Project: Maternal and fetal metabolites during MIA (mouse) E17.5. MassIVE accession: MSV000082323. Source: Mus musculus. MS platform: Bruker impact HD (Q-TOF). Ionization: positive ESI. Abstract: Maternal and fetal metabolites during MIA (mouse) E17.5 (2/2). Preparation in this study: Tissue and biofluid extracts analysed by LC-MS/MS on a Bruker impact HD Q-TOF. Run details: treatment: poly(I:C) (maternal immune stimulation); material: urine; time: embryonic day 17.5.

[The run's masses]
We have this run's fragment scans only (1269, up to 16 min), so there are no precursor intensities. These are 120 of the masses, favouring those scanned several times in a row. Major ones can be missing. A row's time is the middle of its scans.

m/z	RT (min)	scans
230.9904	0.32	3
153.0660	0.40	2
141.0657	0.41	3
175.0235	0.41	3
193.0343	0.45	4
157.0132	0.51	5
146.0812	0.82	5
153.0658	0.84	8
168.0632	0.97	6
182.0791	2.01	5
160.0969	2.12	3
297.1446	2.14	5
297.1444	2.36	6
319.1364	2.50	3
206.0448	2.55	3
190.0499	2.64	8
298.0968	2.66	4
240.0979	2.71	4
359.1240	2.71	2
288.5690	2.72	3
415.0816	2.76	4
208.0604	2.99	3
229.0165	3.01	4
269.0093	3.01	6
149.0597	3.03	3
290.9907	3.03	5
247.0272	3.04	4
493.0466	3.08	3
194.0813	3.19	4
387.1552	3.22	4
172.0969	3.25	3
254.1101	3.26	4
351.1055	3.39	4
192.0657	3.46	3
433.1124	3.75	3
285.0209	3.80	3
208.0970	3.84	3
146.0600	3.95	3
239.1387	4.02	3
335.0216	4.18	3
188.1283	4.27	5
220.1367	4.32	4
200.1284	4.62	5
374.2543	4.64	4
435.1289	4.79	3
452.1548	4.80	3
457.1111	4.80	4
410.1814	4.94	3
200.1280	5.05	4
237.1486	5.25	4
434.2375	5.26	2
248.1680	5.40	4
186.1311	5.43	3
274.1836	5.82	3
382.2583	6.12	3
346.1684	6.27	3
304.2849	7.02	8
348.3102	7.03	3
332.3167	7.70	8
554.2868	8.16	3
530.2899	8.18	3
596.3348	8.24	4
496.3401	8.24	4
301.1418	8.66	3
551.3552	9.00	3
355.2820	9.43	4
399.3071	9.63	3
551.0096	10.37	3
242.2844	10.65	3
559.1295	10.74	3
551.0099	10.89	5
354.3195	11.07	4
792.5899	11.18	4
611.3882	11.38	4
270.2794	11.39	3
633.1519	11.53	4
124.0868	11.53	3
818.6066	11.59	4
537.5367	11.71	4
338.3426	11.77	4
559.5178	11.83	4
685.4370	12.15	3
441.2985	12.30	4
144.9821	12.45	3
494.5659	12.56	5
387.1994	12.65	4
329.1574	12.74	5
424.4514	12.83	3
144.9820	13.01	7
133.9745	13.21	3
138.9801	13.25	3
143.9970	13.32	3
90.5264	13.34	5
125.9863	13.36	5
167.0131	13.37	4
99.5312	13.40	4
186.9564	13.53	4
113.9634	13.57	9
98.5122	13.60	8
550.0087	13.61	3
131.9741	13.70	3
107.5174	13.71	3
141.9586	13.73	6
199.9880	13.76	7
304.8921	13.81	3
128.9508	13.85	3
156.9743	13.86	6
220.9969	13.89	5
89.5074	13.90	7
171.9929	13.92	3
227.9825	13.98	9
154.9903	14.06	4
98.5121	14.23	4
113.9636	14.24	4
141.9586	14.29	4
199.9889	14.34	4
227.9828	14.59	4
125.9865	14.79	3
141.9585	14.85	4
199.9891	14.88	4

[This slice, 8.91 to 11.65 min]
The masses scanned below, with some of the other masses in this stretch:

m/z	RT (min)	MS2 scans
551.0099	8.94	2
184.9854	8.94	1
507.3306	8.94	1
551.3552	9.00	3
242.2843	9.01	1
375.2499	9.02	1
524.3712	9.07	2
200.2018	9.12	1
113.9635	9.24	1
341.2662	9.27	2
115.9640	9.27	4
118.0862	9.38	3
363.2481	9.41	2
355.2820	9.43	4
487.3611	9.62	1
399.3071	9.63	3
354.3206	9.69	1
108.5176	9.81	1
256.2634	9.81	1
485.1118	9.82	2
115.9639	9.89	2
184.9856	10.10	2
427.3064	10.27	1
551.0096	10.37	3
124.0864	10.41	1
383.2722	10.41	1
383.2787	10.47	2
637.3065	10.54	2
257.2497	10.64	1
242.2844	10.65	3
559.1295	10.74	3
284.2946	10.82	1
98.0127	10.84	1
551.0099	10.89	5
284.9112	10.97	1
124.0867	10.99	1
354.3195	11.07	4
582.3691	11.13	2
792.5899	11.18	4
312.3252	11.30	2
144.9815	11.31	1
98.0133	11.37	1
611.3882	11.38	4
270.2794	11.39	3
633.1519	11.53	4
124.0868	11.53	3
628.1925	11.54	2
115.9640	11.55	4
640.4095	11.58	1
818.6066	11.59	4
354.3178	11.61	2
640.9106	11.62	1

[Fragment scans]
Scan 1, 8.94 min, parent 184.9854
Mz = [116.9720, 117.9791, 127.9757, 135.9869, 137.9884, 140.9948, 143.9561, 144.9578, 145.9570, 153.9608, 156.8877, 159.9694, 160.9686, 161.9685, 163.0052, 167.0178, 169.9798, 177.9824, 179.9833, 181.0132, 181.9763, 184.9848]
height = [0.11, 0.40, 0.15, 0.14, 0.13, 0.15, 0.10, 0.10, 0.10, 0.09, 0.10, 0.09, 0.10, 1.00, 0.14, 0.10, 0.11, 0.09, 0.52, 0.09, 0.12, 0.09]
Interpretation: Reads as inorganic or metal-containing ion. Confidence 0.80.

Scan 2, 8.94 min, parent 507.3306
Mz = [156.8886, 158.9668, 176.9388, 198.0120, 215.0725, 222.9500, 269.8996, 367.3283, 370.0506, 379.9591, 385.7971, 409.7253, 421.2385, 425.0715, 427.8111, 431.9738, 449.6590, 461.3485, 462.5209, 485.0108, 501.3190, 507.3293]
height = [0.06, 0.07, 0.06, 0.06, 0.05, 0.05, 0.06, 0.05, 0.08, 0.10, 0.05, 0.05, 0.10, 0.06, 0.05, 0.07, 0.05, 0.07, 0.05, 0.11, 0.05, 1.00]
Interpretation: Ion formula probably C27H48NaO7+. This ion alone may not settle the call.

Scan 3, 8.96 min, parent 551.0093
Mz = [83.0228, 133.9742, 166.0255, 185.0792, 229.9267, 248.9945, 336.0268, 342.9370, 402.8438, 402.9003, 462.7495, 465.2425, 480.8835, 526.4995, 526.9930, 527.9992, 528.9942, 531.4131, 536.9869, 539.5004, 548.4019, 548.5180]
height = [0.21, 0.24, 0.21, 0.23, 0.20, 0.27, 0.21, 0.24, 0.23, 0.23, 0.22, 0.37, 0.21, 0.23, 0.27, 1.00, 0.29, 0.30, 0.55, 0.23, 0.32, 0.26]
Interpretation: Formula: undetermined. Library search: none.

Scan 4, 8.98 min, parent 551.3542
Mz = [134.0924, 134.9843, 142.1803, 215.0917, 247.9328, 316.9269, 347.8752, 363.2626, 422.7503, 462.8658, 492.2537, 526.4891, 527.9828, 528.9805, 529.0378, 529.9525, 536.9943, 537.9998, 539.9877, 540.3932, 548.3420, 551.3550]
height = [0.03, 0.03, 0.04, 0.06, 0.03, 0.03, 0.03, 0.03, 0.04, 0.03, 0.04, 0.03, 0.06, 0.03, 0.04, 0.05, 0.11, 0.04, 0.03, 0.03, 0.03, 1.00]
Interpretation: Ion formula probably C29H52NaO8+. This ion alone may not settle the call.

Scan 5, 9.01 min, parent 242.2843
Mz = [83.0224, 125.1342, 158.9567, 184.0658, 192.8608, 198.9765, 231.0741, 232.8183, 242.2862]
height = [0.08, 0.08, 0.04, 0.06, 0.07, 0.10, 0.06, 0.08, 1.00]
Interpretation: Ion formula probably C16H36N+.

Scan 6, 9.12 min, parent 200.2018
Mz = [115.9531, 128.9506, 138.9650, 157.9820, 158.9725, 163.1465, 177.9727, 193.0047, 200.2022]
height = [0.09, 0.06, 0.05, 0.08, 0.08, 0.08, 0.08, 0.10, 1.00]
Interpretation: Ion formula probably C12H26NO+. A better scan would help confirm this.

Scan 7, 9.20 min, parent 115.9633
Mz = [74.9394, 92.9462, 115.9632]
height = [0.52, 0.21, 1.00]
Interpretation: Reads as inorganic or metal-containing ion. A better scan would help confirm this. Confidence 0.78.

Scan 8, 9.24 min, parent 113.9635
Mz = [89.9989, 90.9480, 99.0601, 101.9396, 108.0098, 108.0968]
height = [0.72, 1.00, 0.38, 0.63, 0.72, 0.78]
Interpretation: Reads as inorganic or metal-containing ion. A better scan would help confirm this. Confidence 0.75.

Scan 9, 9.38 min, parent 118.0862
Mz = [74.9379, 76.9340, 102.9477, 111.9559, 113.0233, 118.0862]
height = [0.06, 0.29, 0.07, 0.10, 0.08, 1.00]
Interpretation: Composition C5H12NO2+; not identified further.

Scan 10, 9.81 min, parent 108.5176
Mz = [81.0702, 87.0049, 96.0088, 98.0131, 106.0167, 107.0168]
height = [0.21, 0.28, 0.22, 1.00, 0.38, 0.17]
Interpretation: Formula: undetermined. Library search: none.

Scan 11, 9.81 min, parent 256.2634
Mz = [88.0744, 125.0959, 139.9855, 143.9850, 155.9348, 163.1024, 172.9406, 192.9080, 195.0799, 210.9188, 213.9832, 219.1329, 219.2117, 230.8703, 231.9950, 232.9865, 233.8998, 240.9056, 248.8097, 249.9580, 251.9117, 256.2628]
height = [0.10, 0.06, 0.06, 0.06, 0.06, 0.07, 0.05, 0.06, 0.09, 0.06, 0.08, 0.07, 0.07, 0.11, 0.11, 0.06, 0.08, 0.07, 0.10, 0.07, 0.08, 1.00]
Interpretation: Ion formula probably C16H34NO+. A better scan would help confirm this.

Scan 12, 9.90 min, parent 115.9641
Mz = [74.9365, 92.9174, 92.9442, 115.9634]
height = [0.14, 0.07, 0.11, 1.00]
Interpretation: Reads as inorganic or metal-containing ion. A better scan would help confirm this. Confidence 0.76.

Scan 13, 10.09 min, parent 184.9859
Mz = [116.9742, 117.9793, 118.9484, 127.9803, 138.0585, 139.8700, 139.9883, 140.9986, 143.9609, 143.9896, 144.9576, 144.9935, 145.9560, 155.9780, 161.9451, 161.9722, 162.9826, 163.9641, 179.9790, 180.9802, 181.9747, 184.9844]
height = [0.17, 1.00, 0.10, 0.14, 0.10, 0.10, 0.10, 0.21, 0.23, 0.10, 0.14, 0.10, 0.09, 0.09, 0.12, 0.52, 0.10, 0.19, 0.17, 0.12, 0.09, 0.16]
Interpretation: Reads as inorganic or metal-containing ion. Confidence 0.80.

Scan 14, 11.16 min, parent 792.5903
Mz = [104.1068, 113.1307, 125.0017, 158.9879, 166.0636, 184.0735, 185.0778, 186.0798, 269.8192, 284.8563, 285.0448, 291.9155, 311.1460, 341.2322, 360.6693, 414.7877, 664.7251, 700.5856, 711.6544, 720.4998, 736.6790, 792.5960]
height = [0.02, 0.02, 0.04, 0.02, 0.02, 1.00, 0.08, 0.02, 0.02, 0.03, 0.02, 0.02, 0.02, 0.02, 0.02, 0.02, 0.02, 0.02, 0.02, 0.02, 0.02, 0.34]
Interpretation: [M+H]+ of PC O-38:6, C46H82NO7P (rule-based lipid annotation).

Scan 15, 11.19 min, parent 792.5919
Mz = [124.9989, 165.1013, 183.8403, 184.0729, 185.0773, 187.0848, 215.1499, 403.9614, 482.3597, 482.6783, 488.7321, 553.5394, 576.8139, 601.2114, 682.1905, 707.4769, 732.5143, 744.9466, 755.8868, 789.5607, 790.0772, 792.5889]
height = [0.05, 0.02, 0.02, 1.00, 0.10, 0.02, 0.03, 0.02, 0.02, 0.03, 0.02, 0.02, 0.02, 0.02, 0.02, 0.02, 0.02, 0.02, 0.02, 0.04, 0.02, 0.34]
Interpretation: Fragment formulas: 184.0729 C5H15NO4P+, 124.9989 C2H6O4P+. ether phosphatidylcholine; PC O-38:6; C46H82NO7P; [M+H]+.

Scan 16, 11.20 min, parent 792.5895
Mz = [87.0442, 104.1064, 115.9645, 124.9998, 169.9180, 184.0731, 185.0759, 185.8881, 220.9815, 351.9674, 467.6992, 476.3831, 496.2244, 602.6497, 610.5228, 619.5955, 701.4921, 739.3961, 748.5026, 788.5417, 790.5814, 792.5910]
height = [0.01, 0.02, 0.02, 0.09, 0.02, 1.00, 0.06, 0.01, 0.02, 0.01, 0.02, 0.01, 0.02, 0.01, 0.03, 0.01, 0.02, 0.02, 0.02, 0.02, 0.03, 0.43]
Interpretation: Fragment formulas: 184.0731 C5H15NO4P+, 124.9998 C2H6O4P+. Level 3: PC O-38:6 | C46H82NO7P | [M+H]+. Sum composition; the individual chains are not resolved.

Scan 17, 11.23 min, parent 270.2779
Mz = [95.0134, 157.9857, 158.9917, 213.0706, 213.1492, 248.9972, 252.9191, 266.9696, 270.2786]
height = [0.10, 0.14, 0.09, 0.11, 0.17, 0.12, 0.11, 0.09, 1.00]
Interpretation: Ion formula probably C17H36NO+. A better scan would help confirm this.

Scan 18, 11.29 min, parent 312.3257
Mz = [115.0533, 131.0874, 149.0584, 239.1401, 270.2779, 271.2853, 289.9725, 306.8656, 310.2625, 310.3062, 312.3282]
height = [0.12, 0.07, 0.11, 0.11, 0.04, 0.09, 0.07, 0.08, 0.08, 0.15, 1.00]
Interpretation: Mass differences fit C3H6 to 270.2779. Ion formula probably C20H42NO+. A better scan would help confirm this.

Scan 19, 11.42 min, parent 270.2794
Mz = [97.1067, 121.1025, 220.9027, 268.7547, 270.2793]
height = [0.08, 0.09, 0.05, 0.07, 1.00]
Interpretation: Ion formula probably C17H36NO+.

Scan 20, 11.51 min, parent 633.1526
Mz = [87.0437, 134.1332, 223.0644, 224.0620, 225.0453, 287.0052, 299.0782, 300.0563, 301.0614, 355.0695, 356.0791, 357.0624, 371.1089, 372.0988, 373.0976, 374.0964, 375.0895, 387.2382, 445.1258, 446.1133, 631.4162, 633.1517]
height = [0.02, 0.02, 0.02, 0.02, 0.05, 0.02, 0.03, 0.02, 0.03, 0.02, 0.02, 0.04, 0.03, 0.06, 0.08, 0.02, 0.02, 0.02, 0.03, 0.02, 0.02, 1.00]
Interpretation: Formula: undetermined. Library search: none.

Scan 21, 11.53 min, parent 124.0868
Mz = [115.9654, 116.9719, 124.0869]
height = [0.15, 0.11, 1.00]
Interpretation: Ion formula probably C6H10N3+. A better scan would help confirm this.

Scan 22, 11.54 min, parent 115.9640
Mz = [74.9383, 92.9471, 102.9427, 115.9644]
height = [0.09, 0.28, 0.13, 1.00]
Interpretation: Reads as inorganic or metal-containing ion. A better scan would help confirm this. Confidence 0.73.

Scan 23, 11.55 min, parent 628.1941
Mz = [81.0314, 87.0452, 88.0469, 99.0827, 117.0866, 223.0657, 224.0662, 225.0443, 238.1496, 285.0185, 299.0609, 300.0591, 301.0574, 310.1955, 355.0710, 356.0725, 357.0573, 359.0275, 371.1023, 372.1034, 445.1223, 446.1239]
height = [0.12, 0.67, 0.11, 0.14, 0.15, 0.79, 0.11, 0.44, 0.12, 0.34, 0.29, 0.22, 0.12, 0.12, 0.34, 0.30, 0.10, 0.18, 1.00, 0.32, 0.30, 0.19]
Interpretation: Reads as siloxane background ion. A better scan would help confirm this. Confidence 0.93.

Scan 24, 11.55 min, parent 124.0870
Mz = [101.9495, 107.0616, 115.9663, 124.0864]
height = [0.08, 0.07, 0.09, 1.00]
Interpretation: C6H10N3+; most likely C6H9N3 as [M+H]+. No structure assigned.

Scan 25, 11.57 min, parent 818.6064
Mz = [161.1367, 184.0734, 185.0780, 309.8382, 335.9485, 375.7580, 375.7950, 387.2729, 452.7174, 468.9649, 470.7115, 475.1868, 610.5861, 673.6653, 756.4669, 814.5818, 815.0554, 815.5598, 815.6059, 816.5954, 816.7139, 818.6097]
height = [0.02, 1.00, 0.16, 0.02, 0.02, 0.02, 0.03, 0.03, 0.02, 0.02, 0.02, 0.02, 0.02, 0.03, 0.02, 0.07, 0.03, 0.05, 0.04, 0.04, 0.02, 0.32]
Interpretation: Level 3: PC O-40:7 | C48H84NO7P | [M+H]+.

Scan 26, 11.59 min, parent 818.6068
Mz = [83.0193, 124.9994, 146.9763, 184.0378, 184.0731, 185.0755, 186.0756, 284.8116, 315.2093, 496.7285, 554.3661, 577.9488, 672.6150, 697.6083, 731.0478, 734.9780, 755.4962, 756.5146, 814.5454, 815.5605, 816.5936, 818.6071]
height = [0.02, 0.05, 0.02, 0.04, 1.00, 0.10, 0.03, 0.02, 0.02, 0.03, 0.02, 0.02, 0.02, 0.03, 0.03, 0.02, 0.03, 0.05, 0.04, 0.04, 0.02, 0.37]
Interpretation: Fragment formulas: 184.0731 C5H15NO4P+, 124.9994 C2H6O4P+. Lipid: PC O-40:7 (C48H84NO7P, [M+H]+).

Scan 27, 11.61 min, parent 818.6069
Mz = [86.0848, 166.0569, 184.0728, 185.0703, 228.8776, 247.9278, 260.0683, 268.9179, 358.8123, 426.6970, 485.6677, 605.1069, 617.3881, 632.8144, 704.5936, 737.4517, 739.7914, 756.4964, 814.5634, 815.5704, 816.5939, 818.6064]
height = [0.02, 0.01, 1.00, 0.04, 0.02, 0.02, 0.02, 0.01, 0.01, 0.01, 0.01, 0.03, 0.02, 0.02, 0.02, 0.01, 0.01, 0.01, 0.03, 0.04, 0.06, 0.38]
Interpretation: ether phosphatidylcholine; PC O-40:7; C48H84NO7P; [M+H]+. Only the total of carbons and double bonds is known.

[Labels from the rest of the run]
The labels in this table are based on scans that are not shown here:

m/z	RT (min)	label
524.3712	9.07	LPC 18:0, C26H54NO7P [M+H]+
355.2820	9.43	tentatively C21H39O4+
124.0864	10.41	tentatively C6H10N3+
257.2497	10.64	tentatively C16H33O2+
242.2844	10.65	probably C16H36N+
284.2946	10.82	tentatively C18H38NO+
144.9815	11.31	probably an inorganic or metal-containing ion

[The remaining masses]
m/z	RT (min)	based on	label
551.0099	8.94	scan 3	unassigned
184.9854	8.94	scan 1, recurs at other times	probably an inorganic or metal-containing ion (perhaps background, or a peak's tail)
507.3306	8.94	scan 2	tentatively C27H48NaO7+
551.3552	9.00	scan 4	tentatively C29H52NaO8+
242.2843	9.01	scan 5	tentatively C16H36N+
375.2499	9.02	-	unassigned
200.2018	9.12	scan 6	tentatively C12H26NO+
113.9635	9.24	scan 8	probably an inorganic or metal-containing ion
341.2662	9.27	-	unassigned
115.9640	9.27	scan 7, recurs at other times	probably an inorganic or metal-containing ion (perhaps background, or a peak's tail)
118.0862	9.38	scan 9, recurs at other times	probably C5H12NO2+ (perhaps background, or a peak's tail)
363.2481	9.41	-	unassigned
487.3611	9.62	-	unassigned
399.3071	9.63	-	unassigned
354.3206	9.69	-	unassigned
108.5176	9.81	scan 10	unassigned
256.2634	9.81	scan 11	tentatively C16H34NO+
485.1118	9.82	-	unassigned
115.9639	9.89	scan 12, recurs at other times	probably an inorganic or metal-containing ion (perhaps background, or a peak's tail)
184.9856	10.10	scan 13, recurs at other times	probably an inorganic or metal-containing ion (perhaps background, or a peak's tail)
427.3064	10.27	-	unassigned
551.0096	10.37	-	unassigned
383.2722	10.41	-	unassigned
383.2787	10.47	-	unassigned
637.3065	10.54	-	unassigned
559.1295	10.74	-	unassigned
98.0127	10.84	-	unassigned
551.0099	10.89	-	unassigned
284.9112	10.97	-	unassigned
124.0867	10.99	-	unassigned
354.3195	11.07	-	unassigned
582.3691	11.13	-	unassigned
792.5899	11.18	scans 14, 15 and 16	PC O-38:6, C46H82NO7P [M+H]+
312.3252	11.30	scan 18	tentatively C20H42NO+
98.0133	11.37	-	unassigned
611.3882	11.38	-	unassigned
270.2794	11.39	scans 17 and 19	tentatively C17H36NO+
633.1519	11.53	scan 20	unassigned
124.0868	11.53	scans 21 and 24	probably C6H9N3 [M+H]+
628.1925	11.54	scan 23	probably a siloxane background ion
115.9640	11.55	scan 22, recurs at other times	probably an inorganic or metal-containing ion (perhaps background, or a peak's tail)
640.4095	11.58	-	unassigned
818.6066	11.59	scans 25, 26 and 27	PC O-40:7, C48H84NO7P [M+H]+
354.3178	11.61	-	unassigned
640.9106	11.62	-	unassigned